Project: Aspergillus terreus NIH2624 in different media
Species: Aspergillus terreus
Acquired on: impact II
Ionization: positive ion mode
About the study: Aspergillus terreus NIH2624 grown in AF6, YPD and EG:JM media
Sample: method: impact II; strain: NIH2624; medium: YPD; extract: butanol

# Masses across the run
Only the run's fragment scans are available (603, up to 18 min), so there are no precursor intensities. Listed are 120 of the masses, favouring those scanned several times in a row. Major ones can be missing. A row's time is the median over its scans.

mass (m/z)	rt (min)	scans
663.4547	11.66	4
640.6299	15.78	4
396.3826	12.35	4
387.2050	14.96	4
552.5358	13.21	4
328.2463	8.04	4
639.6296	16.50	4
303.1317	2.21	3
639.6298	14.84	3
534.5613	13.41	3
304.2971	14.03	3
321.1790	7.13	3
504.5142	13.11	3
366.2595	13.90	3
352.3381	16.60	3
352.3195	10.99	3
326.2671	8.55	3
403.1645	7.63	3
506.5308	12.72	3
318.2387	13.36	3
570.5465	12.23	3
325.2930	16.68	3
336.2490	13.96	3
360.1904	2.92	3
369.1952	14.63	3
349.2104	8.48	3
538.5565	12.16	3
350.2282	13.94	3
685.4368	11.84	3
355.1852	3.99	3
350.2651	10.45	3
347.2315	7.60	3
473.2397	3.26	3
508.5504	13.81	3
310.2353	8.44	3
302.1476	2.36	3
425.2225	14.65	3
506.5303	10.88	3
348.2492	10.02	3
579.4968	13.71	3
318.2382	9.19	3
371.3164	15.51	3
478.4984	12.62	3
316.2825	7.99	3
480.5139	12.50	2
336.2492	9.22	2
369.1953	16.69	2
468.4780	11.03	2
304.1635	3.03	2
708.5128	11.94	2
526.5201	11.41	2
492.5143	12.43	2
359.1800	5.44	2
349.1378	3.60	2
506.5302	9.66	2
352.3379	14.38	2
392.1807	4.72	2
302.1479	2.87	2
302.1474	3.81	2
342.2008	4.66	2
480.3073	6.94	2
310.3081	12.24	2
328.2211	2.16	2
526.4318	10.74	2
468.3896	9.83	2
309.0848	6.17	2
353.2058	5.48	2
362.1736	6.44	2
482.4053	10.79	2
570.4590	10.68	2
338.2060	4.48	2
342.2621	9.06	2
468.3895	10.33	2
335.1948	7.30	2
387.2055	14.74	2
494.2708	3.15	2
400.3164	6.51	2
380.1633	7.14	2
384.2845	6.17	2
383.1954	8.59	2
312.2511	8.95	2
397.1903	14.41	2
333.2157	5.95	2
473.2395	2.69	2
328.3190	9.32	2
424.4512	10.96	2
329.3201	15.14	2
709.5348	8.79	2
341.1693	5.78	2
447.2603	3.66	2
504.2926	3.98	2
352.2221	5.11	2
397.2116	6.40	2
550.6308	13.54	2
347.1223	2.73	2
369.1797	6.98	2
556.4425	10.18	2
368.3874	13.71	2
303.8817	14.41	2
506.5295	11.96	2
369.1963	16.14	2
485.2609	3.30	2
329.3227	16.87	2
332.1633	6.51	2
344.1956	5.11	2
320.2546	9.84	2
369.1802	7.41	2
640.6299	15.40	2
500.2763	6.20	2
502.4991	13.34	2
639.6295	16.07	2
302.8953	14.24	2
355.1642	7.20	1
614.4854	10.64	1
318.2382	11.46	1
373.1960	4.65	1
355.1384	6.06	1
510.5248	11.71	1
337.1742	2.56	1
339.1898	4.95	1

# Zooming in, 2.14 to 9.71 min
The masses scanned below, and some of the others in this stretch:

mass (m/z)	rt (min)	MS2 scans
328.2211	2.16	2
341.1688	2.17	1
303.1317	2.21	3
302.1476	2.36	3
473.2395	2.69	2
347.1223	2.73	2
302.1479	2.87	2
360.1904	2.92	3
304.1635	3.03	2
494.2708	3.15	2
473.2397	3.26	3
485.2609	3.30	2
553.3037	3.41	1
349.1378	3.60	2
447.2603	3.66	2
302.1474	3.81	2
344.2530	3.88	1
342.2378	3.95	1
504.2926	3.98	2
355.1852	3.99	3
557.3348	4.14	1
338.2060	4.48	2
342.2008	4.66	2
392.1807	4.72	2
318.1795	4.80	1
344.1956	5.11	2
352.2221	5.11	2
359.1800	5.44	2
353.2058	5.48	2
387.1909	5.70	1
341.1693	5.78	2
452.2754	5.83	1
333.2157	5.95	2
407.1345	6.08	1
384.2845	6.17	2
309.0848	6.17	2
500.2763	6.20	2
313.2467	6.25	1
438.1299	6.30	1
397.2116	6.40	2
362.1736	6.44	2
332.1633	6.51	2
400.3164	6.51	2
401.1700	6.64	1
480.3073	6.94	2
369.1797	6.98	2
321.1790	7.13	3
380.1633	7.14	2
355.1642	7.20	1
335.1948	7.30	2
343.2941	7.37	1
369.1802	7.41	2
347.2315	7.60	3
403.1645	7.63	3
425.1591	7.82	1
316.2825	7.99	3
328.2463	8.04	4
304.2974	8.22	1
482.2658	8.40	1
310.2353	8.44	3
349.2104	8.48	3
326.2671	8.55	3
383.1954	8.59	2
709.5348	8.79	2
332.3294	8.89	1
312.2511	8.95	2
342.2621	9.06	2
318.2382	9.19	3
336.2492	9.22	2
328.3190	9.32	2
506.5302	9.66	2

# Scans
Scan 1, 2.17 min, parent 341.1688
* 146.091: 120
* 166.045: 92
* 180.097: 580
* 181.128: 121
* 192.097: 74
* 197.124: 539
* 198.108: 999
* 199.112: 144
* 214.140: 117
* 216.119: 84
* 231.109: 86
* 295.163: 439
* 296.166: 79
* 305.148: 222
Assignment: The ion is C16H25N2O6+.

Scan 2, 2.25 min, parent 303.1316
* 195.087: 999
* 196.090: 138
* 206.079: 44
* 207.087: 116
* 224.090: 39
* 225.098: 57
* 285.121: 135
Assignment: The ion is C16H19N2O4+. Some main peaks are unassigned, so the spectrum may be mixed.

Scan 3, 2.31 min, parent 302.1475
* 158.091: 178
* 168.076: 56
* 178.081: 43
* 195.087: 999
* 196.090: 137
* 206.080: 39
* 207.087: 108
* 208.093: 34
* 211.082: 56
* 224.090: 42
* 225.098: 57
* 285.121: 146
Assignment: Tentative composition C16H20N3O3+.

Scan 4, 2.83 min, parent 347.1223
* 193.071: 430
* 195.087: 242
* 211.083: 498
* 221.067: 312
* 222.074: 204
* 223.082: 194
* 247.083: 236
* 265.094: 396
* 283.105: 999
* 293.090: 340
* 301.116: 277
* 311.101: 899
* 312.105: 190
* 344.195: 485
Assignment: C17H19N2O6+; most likely C17H18N2O6 as [M+H]+. No structure assigned.

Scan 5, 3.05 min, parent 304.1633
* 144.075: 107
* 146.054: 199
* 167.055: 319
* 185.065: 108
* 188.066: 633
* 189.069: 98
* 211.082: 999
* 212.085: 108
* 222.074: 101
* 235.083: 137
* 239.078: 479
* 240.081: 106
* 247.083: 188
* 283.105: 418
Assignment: Tentative composition C16H22N3O3+. This scan alone may not settle the call. Some main peaks are unassigned, so the spectrum may be mixed.

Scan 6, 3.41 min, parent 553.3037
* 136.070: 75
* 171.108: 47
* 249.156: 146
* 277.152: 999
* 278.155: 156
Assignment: Tentative composition C30H41N4O6+. (p = 0.59).
Peaks: 249.156 = C9H21N4O4+

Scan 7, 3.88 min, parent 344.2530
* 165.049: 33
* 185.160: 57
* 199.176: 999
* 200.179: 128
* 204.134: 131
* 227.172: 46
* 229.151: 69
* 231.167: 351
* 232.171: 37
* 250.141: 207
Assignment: Tentative composition C17H34N3O4+.

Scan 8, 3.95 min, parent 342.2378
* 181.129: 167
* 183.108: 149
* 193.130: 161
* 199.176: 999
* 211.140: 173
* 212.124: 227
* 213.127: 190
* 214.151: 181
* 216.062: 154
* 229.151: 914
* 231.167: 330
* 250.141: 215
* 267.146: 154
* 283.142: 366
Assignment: Tentative composition C17H32N3O4+. Some main peaks are unassigned, so the spectrum may be mixed.

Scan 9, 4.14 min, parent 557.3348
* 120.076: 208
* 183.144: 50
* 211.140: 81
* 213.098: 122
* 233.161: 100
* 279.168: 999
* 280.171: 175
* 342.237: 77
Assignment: Tentative composition C30H45N4O6+. (p = 0.57).
Peaks: 211.140 = C6H19N4O4+; 213.098 = C8H13N4O3+; 233.161 = C9H21N4O3+

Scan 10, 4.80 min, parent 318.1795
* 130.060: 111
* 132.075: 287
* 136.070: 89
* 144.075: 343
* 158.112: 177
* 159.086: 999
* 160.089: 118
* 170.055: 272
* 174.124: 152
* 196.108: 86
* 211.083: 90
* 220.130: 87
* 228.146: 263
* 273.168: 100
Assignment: Tentative composition C17H24N3O3+.

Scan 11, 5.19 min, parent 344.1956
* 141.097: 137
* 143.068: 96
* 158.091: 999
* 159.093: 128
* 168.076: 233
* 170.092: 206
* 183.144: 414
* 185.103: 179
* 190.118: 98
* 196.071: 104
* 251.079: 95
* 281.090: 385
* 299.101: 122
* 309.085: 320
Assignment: The ion is C19H26N3O3+. This scan alone may not settle the call. Some main peaks are unassigned, so the spectrum may be mixed.

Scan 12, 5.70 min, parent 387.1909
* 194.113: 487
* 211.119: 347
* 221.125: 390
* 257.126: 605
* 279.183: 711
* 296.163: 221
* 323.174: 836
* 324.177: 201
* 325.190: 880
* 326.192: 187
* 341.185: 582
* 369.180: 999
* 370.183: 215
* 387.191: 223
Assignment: Tentative composition C21H27N2O5+.

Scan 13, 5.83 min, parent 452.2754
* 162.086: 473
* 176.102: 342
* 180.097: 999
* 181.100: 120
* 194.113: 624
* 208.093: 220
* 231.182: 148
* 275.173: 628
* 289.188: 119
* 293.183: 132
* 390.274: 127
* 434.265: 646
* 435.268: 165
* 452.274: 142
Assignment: Tentative composition C23H38N3O6+. (p = 0.57).
Peaks: 176.102 = C6H14N3O3+; 180.097 = C5H14N3O4+; 194.113 = C6H16N3O4+; 208.093 = C6H14N3O5+; 390.274 = C22H36N3O3+ (loss of CH2O3); 434.265 = C23H36N3O5+ (loss of H2O); 452.274 = precursor

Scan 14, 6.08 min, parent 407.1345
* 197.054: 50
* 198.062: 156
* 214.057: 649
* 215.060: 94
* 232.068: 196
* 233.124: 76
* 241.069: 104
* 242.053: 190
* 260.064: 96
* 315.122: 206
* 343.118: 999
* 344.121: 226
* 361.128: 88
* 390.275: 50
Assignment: C21H19N4O5+; most likely C21H18N4O5 as [M+H]+. No structure assigned.

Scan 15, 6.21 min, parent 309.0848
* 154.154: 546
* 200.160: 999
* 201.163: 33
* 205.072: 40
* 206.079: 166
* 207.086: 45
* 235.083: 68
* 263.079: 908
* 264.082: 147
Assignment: The ion is C17H13N2O4+. This scan alone may not settle the call. Some main peaks are unassigned, so the spectrum may be mixed.

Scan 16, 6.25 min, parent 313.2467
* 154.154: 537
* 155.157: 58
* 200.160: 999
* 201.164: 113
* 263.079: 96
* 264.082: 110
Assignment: Tentative composition C17H33N2O3+. This scan alone may not settle the call. Some main peaks are unassigned, so the spectrum may be mixed.

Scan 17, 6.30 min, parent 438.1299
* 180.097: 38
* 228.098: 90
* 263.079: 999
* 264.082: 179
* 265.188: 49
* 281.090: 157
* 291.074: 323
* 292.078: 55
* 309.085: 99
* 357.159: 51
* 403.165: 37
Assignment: C22H20N3O7+; most likely C22H19N3O7 as [M+H]+. No structure assigned. (p = 0.90). Class: Carboxylic acids and derivatives.
Structure candidates for C22H19N3O7 [M+H]+, most likely first: O=C(O)CCC(NC(=O)c1cc2c([nH]c3ccccc32)c(-c2ccc(CO)o2)n1)C(=O)O (in silico), p=21%; none of these, p=79%
Peaks: 263.079 = C13H13NO5+•; 281.090 = C13H15NO6+•; 291.074 = C14H13NO6+•

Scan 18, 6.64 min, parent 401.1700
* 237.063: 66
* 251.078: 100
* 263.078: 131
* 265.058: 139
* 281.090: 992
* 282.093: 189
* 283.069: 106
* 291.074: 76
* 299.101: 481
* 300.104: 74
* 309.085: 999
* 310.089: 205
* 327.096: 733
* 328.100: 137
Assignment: Tentative composition C21H25N2O6+.

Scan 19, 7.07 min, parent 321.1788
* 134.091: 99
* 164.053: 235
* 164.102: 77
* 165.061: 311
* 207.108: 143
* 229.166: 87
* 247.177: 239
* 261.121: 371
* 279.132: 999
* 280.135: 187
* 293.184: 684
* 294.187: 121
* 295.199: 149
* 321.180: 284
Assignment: Tentative composition C17H25N2O4+. The call may need more than this one scan.

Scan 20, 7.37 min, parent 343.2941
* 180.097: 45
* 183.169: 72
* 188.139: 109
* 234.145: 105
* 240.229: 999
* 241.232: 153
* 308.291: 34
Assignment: The ion is C19H39N2O3+. Some main peaks are unassigned, so the spectrum may be mixed.

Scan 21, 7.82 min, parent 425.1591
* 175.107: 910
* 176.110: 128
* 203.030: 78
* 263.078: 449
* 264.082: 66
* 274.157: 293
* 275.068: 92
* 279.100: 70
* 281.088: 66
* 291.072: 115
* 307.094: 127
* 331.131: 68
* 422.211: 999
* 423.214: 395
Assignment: Tentative composition C24H25O7+. Some main peaks are unassigned, so the spectrum may be mixed.

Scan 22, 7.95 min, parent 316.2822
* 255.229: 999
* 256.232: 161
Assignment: Tentative composition C18H38NO3+. Some main peaks are unassigned, so the spectrum may be mixed.

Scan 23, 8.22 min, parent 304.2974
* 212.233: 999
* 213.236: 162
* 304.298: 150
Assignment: Tentative composition C21H38N+. This scan alone may not settle the call. Some main peaks are unassigned, so the spectrum may be mixed.

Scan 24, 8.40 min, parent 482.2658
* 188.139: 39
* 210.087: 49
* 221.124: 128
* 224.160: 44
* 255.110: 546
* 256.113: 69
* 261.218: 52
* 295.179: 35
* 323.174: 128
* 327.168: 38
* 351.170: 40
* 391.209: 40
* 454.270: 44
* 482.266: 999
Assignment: Tentative composition C27H36N3O5+. (p = 0.56).
Peaks: 188.139 = C8H18N3O2+; 210.087 = C9H12N3O3+; 224.160 = C8H22N3O4+; 255.110 = C12H17NO5+•; 351.170 = C21H23N2O3+; 454.270 = C26H36N3O4+ (loss of CO); 482.266 = precursor

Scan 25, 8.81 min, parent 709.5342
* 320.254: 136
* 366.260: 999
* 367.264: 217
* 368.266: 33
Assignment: Tentative composition C38H74N2NaO8+. (p = 0.54)

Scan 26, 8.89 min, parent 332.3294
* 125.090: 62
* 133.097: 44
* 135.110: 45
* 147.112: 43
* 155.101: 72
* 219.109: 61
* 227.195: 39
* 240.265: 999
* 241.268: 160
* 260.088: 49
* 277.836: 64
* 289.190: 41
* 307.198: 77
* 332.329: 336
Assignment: Tentative composition C23H42N+. Some main peaks are unassigned, so the spectrum may be mixed.

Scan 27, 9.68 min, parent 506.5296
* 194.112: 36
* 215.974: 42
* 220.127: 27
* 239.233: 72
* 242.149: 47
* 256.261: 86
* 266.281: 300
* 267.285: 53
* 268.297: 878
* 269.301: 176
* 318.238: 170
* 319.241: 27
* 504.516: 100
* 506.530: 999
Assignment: Tentative composition C34H68NO+. Some main peaks are unassigned, so the spectrum may be mixed.

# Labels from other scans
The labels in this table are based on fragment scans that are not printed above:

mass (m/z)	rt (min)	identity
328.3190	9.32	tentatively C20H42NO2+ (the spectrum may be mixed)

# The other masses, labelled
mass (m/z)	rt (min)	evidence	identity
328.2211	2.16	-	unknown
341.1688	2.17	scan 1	probably C16H25N2O6+
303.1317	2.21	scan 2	probably C16H19N2O4+ (the spectrum may be mixed)
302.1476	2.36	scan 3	tentatively C16H20N3O3+
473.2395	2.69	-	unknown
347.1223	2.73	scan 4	probably C17H18N2O6 [M+H]+
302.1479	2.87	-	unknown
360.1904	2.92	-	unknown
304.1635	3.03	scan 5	tentatively C16H22N3O3+ (the spectrum may be mixed)
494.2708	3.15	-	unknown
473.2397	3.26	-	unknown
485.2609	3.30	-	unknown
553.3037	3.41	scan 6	tentatively C30H41N4O6+
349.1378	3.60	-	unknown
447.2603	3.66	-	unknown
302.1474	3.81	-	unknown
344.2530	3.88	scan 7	tentatively C17H34N3O4+
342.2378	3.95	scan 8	tentatively C17H32N3O4+ (the spectrum may be mixed)
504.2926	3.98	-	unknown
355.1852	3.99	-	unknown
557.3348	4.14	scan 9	tentatively C30H45N4O6+
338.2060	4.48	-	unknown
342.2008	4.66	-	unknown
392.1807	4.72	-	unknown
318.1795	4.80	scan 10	tentatively C17H24N3O3+
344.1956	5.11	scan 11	probably C19H26N3O3+ (the spectrum may be mixed)
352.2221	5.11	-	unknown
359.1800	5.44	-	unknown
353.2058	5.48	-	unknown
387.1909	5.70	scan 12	tentatively C21H27N2O5+
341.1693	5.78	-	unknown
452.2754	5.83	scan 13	tentatively C23H38N3O6+
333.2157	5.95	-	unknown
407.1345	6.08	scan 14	probably C21H18N4O5 [M+H]+
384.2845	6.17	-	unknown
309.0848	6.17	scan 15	probably C17H13N2O4+ (the spectrum may be mixed)
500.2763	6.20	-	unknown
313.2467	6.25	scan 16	tentatively C17H33N2O3+ (the spectrum may be mixed)
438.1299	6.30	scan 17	probably C22H19N3O7 [M+H]+
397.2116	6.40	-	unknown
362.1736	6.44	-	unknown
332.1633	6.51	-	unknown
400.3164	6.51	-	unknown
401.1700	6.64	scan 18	tentatively C21H25N2O6+
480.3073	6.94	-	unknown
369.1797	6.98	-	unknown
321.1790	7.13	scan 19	tentatively C17H25N2O4+
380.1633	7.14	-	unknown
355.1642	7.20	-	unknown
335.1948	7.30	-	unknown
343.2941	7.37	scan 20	probably C19H39N2O3+ (the spectrum may be mixed)
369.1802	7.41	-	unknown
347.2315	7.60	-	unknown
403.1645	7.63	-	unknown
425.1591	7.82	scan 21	tentatively C24H25O7+ (the spectrum may be mixed)
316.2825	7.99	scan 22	tentatively C18H38NO3+ (the spectrum may be mixed)
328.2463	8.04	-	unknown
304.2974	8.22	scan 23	tentatively C21H38N+ (the spectrum may be mixed)
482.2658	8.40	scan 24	tentatively C27H36N3O5+
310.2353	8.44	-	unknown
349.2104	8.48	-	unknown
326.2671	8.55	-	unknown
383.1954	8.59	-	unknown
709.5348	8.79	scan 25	tentatively C38H74N2NaO8+
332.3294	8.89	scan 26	tentatively C23H42N+ (the spectrum may be mixed)
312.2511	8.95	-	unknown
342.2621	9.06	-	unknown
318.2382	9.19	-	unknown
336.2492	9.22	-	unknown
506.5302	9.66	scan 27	tentatively C34H68NO+ (the spectrum may be mixed)